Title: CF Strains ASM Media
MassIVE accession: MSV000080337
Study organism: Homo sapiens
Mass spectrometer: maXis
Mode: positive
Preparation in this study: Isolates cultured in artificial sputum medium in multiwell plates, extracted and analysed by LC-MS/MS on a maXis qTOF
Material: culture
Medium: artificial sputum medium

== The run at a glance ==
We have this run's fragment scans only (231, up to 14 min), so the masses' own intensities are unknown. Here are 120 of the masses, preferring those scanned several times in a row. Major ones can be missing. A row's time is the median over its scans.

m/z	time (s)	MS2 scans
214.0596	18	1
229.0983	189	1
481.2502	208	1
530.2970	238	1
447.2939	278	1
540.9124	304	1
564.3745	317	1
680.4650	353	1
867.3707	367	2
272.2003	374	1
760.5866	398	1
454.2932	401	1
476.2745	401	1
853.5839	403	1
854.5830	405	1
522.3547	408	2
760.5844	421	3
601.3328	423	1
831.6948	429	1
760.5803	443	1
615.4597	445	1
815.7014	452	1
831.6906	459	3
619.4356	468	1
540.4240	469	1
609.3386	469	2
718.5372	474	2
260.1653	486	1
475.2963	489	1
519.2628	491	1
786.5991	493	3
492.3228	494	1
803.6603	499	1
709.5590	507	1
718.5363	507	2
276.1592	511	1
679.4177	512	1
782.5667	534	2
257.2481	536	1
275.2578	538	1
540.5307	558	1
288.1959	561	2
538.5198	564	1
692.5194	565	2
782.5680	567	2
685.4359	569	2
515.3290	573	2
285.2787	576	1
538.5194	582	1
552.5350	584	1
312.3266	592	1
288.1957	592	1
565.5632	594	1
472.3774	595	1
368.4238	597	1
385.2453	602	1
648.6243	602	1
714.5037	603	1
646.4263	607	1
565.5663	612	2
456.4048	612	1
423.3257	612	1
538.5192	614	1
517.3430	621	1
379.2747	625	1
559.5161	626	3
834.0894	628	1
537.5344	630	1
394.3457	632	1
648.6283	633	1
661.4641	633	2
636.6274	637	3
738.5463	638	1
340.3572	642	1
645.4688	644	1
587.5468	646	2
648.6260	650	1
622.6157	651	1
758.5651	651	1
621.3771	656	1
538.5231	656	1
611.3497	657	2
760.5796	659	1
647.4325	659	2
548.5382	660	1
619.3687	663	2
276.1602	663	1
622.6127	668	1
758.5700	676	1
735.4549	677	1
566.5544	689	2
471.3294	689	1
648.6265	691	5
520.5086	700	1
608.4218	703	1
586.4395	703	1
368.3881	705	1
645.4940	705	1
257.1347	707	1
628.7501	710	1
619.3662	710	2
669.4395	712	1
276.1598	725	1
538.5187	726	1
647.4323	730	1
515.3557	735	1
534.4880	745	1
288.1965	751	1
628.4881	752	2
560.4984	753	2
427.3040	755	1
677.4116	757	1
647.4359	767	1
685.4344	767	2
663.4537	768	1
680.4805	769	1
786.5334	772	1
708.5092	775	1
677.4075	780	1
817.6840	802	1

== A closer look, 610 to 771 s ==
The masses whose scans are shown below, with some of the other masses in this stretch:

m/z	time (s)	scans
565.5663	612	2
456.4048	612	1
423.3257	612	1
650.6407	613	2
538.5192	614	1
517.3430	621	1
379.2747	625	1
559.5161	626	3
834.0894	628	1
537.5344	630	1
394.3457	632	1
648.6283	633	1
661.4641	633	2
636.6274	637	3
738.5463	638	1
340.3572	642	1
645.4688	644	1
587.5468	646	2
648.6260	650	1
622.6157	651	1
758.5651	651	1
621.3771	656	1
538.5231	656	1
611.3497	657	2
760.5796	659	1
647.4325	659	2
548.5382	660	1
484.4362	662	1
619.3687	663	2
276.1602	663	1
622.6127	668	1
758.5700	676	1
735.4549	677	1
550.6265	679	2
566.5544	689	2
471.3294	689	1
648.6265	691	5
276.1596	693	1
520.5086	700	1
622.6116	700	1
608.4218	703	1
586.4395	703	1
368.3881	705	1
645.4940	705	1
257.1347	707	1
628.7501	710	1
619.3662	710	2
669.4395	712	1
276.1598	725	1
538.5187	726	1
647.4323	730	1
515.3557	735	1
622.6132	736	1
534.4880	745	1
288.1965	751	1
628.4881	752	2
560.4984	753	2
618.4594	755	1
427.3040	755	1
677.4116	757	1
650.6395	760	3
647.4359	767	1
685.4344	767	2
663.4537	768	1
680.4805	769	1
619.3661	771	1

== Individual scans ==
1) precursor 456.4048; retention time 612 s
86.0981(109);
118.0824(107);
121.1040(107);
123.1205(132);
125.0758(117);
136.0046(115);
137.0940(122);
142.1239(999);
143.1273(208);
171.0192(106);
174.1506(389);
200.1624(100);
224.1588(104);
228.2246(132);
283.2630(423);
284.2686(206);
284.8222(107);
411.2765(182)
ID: Best ion formula, uncertain: C27H54NO4+. Much of the strong signal is not assigned to this ion.

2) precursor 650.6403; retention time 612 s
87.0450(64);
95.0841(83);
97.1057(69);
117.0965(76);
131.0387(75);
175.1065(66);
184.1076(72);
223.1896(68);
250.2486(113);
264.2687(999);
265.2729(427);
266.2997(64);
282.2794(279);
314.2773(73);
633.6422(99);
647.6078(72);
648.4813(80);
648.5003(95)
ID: Tentatively the lipid Cer 42:1;O2 (C42H83NO3, [M+H]+).

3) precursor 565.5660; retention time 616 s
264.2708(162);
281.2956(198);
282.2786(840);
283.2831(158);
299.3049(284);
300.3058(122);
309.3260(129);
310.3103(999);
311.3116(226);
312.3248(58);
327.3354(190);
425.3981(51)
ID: [M+H]+ of C36H72N2O2; probably N-[2-(hexadecanoylamino)ethyl]octadecanamide, CCCCCCCCCCCCCCCCCC(=O)NCCNC(=O)CCCCCCCCCCCCCCC or a near isomer.

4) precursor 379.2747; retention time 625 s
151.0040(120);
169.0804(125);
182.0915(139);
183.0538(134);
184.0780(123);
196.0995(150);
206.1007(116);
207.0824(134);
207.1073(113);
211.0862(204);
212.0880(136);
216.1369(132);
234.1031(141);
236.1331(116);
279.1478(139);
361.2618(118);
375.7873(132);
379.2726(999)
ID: Mass differences fit H2O to 361.2618. Best ion formula, uncertain: C25H35N2O+.

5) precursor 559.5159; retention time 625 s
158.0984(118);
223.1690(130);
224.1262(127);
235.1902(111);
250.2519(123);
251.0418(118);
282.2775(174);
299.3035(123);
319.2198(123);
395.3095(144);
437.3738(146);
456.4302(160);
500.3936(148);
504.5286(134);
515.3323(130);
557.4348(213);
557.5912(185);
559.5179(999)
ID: Best ion formula, uncertain: C34H68N2NaO2+. This ion alone may not settle the call.

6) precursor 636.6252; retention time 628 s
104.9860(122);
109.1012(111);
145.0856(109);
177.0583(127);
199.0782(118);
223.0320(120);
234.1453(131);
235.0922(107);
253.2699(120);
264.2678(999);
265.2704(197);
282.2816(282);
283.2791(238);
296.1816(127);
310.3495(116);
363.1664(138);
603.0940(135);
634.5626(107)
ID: Tentatively the lipid Cer 41:1;O2 (C41H81NO3, [M+H]+). Much of the strong signal is not assigned to this ion.

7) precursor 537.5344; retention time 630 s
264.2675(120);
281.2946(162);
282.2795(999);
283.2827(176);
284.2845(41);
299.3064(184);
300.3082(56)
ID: Tentatively N-[2-(hexadecanoylamino)ethyl]hexadecanamide, CCCCCCCCCCCCCCCC(=O)NCCNC(=O)CCCCCCCCCCCCCCC or a related isomer (C34H68N2O2, [M+H]+).

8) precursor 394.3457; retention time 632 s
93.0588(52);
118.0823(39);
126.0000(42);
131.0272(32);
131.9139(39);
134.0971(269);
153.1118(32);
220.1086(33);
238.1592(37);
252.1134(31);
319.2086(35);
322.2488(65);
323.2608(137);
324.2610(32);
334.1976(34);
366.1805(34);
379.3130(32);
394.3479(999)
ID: Tentatively DODPA, CC(C)(C)CC(C)(C)c1ccc(Nc2ccc(C(C)(C)CC(C)(C)C)cc2)cc1 or a related isomer (C28H43N, [M+H]+).

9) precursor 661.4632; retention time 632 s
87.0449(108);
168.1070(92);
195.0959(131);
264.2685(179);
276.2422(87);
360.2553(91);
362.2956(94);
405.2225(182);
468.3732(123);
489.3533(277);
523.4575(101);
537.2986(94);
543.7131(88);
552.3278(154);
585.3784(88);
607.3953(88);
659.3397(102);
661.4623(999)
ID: Best ion formula, uncertain: C37H66NaO8+. The call may need more than this one scan.

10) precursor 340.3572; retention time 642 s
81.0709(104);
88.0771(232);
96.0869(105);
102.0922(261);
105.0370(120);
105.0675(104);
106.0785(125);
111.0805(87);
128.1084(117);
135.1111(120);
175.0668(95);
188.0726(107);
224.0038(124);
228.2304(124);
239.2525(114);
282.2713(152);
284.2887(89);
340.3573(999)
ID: Best ion formula, uncertain: C22H46NO+.

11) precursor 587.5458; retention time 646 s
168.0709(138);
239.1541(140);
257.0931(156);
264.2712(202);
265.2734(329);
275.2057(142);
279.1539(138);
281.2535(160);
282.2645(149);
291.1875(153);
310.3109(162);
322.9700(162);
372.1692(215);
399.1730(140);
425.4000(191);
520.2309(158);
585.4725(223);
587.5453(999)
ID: Best ion formula, uncertain: C36H72N2NaO2+. This ion alone may not settle the call.

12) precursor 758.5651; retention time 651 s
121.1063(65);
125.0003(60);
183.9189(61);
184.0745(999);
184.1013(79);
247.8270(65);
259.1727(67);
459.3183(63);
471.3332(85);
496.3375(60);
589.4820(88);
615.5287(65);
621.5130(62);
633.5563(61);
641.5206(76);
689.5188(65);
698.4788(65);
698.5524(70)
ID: Ion C42H81NO8P+, likely [M+H]+ of C42H80NO8P; structure open.

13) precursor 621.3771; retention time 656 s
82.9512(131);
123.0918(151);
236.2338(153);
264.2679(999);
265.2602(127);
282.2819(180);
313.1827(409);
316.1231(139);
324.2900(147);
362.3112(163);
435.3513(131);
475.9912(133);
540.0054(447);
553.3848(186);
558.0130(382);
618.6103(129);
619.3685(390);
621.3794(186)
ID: Low-mass fragments fit 123.0918 C7H11N2+. No formula scored well. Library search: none.

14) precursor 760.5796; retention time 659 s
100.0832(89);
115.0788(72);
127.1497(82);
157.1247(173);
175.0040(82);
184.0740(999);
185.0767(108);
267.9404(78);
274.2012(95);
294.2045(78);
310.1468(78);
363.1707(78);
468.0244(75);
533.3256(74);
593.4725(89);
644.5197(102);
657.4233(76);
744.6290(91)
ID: Ion C42H83NO8P+, likely [M+H]+ of C42H82NO8P; structure open. This scan alone may not settle the call.

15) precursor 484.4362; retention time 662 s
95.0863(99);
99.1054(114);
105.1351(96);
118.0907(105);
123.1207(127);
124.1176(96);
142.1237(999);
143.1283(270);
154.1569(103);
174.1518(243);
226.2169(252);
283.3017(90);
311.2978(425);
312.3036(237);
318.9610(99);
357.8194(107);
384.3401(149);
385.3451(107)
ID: Best ion formula, uncertain: C29H58NO4+.

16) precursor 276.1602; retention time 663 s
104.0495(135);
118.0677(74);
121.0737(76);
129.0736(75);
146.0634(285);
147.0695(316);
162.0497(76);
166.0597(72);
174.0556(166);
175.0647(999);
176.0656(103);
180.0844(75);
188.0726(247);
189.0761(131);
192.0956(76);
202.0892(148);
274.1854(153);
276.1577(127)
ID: The ion is C16H22NO3+. This scan alone may not settle the call. Much of the strong signal is not assigned to this ion.

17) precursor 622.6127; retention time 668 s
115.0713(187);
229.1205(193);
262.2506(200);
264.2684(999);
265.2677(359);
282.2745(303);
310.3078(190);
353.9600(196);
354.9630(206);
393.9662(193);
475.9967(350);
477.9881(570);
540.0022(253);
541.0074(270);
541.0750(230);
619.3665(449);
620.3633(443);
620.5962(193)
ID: Ion C40H80NO3+, likely [M+H]+ of C40H79NO3; structure open.

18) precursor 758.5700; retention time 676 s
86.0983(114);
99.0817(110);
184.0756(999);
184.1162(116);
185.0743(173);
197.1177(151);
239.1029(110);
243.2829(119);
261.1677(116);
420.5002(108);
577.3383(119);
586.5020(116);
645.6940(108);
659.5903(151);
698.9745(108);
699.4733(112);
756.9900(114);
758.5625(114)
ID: Best ion formula, uncertain: C42H81NO8P+. Class: Glycerophospholipids.

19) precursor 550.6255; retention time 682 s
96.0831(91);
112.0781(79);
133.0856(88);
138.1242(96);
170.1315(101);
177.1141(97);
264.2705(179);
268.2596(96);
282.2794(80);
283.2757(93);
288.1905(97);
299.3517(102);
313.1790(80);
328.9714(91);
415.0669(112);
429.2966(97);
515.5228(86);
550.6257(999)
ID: Best ion formula, uncertain: C38H80N+. This scan alone may not settle the call.

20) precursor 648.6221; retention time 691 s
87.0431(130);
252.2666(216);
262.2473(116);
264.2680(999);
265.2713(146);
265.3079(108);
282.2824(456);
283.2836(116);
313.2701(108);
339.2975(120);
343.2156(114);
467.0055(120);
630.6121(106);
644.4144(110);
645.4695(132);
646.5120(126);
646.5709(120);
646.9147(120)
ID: Mass differences fit H2O to 630.6121. Low-mass fragments fit 87.0431 C4H7O2+. No formula scored well. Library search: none.

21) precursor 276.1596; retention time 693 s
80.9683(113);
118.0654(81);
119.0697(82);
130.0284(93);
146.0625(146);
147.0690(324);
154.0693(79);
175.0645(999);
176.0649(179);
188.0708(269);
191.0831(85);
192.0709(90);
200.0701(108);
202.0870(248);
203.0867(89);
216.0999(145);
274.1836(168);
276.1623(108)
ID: Ion C16H22NO3+, likely [M+H]+ of C16H21NO3; structure open.

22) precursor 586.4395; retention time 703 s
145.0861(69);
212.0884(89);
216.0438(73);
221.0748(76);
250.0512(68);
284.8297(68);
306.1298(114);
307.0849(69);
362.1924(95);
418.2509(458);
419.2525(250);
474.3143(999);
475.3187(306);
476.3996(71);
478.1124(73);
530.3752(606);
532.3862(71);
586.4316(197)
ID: Mass differences fit C4H8 to 530.3752. Best ion formula, uncertain: C38H56N3O2+. This scan alone may not settle the call.

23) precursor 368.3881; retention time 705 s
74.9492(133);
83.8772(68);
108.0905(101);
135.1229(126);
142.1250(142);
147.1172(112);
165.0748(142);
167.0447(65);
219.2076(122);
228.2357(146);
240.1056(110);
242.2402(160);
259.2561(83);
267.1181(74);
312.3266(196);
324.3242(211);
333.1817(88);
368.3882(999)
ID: Mass differences fit C4H8 to 312.3266. Best ion formula, uncertain: C24H50NO+. This scan alone may not settle the call.

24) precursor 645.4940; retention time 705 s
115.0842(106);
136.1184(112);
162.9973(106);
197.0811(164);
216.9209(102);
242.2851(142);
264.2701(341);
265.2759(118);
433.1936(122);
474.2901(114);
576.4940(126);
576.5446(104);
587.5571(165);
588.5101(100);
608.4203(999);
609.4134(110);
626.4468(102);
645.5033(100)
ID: Best ion formula, uncertain: C35H70N2O6P+. This scan alone may not settle the call. Much of the strong signal is not assigned to this ion.

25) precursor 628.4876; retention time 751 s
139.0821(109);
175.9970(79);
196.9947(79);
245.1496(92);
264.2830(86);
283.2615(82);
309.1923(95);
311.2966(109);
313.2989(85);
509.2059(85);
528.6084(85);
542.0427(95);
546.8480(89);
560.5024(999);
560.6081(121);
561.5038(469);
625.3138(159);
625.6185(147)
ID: No formula scored well. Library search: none.

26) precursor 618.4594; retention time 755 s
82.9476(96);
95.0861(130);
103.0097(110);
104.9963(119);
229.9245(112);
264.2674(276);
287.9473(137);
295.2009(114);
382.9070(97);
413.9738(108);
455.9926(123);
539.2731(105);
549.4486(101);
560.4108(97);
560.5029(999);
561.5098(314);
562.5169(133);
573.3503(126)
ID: Low-mass fragments fit 95.0861 C7H11+. No formula scored well. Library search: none.

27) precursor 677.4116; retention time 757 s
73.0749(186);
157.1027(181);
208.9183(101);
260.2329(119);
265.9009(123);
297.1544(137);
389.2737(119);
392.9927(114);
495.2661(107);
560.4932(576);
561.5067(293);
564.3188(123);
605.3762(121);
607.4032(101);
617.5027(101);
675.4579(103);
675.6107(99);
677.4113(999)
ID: Low-mass fragments fit 73.0749 C3H9N2+. No formula scored well. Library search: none.

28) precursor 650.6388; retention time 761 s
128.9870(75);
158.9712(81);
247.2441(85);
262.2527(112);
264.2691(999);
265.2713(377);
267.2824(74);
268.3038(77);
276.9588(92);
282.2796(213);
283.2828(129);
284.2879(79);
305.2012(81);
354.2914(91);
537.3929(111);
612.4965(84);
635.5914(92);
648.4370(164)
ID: The ion is C42H84NO3+. This scan alone may not settle the call.

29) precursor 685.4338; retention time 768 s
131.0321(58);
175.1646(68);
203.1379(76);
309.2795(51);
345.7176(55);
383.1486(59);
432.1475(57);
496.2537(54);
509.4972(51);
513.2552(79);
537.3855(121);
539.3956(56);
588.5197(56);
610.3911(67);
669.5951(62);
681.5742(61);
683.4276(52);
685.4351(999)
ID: The ion is C42H63NaO4P+. This ion alone may not settle the call.

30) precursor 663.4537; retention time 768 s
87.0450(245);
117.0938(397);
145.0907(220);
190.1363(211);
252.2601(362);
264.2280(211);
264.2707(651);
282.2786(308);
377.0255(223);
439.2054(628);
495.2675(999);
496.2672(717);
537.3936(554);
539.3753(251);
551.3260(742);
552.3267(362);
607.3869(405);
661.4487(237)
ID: Tentatively Tris(2,4-di-tert-butylphenyl)phosphate, CC(C)(C)c1ccc(OP(=O)(Oc2ccc(C(C)(C)C)cc2C(C)(C)C)Oc2ccc(C(C)(C)C)cc2C(C)(C)C)c(C(C)(C)C)c1 or a related isomer (C42H63O4P, [M+H]+). Much of the strong signal is not assigned to this ion.

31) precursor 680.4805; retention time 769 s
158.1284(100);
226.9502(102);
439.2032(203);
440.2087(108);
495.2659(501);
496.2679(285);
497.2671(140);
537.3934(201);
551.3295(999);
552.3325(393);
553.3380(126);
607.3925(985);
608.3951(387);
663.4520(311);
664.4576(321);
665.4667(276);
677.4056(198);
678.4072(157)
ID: Elutes with scan 30, and together they fit one molecule, C42H63O4P, as [M+H]+ there and [M+NH4]+ here. Mass differences fit NH3 to 663.4520. Likely Tris(2,4-di-tert-butylphenyl)phosphate, CC(C)(C)c1ccc(OP(=O)(Oc2ccc(C(C)(C)C)cc2C(C)(C)C)Oc2ccc(C(C)(C)C)cc2C(C)(C)C)c(C(C)(C)C)c1 (C42H63O4P, [M+NH4]+). Class: Organic phosphoric acids and derivatives.
Ranked candidates for C42H63O4P [M+NH4]+: Tris(2,4-di-tert-butylphenyl)phosphate, CC(C)(C)c1ccc(OP(=O)(Oc2ccc(C(C)(C)C)cc2C(C)(C)C)Oc2ccc(C(C)(C)C)cc2C(C)(C)C)c(C(C)(C)C)c1: 0.76; something else: 0.24

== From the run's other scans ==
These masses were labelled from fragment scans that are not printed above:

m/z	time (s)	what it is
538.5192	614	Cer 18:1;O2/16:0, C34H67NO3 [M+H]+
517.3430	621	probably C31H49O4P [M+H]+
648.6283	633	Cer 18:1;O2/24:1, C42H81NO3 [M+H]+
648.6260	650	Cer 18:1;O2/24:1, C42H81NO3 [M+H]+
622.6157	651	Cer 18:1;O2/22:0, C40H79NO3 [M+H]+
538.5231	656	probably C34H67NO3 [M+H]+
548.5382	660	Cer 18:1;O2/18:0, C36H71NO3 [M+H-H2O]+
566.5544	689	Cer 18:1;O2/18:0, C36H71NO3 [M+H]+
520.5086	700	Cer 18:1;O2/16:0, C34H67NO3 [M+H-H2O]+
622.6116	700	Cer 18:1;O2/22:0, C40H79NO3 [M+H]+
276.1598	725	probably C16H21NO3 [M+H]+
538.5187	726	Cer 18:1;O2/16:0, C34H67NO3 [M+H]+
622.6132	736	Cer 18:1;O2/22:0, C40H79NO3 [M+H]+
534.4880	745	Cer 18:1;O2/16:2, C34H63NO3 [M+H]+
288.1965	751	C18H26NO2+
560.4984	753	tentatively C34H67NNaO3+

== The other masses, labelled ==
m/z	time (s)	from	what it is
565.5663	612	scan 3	likely N-[2-(hexadecanoylamino)ethyl]octadecanamide or an isomer, C36H72N2O2 [M+H]+, usually a lab contaminant
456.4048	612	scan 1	tentatively C27H54NO4+ (the spectrum may be mixed)
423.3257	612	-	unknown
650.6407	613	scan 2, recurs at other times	tentatively Cer 42:1;O2, C42H83NO3 [M+H]+ (perhaps background, or a peak's tail)
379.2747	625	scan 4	tentatively C25H35N2O+
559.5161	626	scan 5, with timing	probably [M+Na]+ of the molecule that gives 537.5344 (tentatively N-[2-(hexadecanoylamino)ethyl]hexadecanamide or an isomer), usually a lab contaminant
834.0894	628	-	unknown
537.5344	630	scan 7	tentatively N-[2-(hexadecanoylamino)ethyl]hexadecanamide or an isomer, C34H68N2O2 [M+H]+, usually a lab contaminant
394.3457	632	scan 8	tentatively DODPA or an isomer, C28H43N [M+H]+, usually a lab contaminant
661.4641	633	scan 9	tentatively C37H66NaO8+
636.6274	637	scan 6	tentatively Cer 41:1;O2, C41H81NO3 [M+H]+ (the spectrum may be mixed)
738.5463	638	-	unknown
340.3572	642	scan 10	tentatively C22H46NO+
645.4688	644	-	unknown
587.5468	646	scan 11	tentatively C36H72N2NaO2+
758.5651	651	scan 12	probably C42H80NO8P [M+H]+
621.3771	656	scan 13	unknown
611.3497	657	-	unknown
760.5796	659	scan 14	probably C42H82NO8P [M+H]+
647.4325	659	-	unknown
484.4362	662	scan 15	tentatively C29H58NO4+
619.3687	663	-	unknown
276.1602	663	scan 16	probably C16H22NO3+ (the spectrum may be mixed)
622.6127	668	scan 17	probably C40H79NO3 [M+H]+
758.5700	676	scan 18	tentatively C42H81NO8P+
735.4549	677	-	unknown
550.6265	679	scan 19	tentatively C38H80N+
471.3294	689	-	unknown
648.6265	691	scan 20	unknown
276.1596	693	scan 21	probably C16H21NO3 [M+H]+
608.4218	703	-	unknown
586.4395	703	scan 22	tentatively C38H56N3O2+
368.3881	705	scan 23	tentatively C24H50NO+
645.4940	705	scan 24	tentatively C35H70N2O6P+ (the spectrum may be mixed)
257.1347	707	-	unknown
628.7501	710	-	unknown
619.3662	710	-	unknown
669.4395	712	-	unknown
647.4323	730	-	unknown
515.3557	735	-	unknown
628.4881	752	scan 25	unknown
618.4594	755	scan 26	unknown
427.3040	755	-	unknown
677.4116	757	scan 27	unknown
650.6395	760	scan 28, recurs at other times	probably C42H84NO3+ (perhaps background, or a peak's tail)
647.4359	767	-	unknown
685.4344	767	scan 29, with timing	probably [M+Na]+ of the molecule that gives 680.4805 (likely Tris(2,4-di-tert-butylphenyl)phosphate), usually a lab contaminant
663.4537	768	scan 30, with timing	probably [M+H]+ of the molecule that gives 680.4805 (likely Tris(2,4-di-tert-butylphenyl)phosphate), usually a lab contaminant
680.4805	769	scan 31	likely Tris(2,4-di-tert-butylphenyl)phosphate, C42H63O4P [M+NH4]+, usually a lab contaminant
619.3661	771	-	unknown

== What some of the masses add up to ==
- At 630 s, 2 masses probably come from one molecule, tentatively N-[2-(hexadecanoylamino)ethyl]hexadecanamide or an isomer (C34H68N2O2), usually a lab contaminant: 537.5344 [M+H]+ and 559.5161 [M+Na]+.
- At 769 s, 3 masses probably come from one molecule, likely Tris(2,4-di-tert-butylphenyl)phosphate (C42H63O4P), usually a lab contaminant: 680.4805 [M+NH4]+, 663.4537 [M+H]+ and 685.4344 [M+Na]+.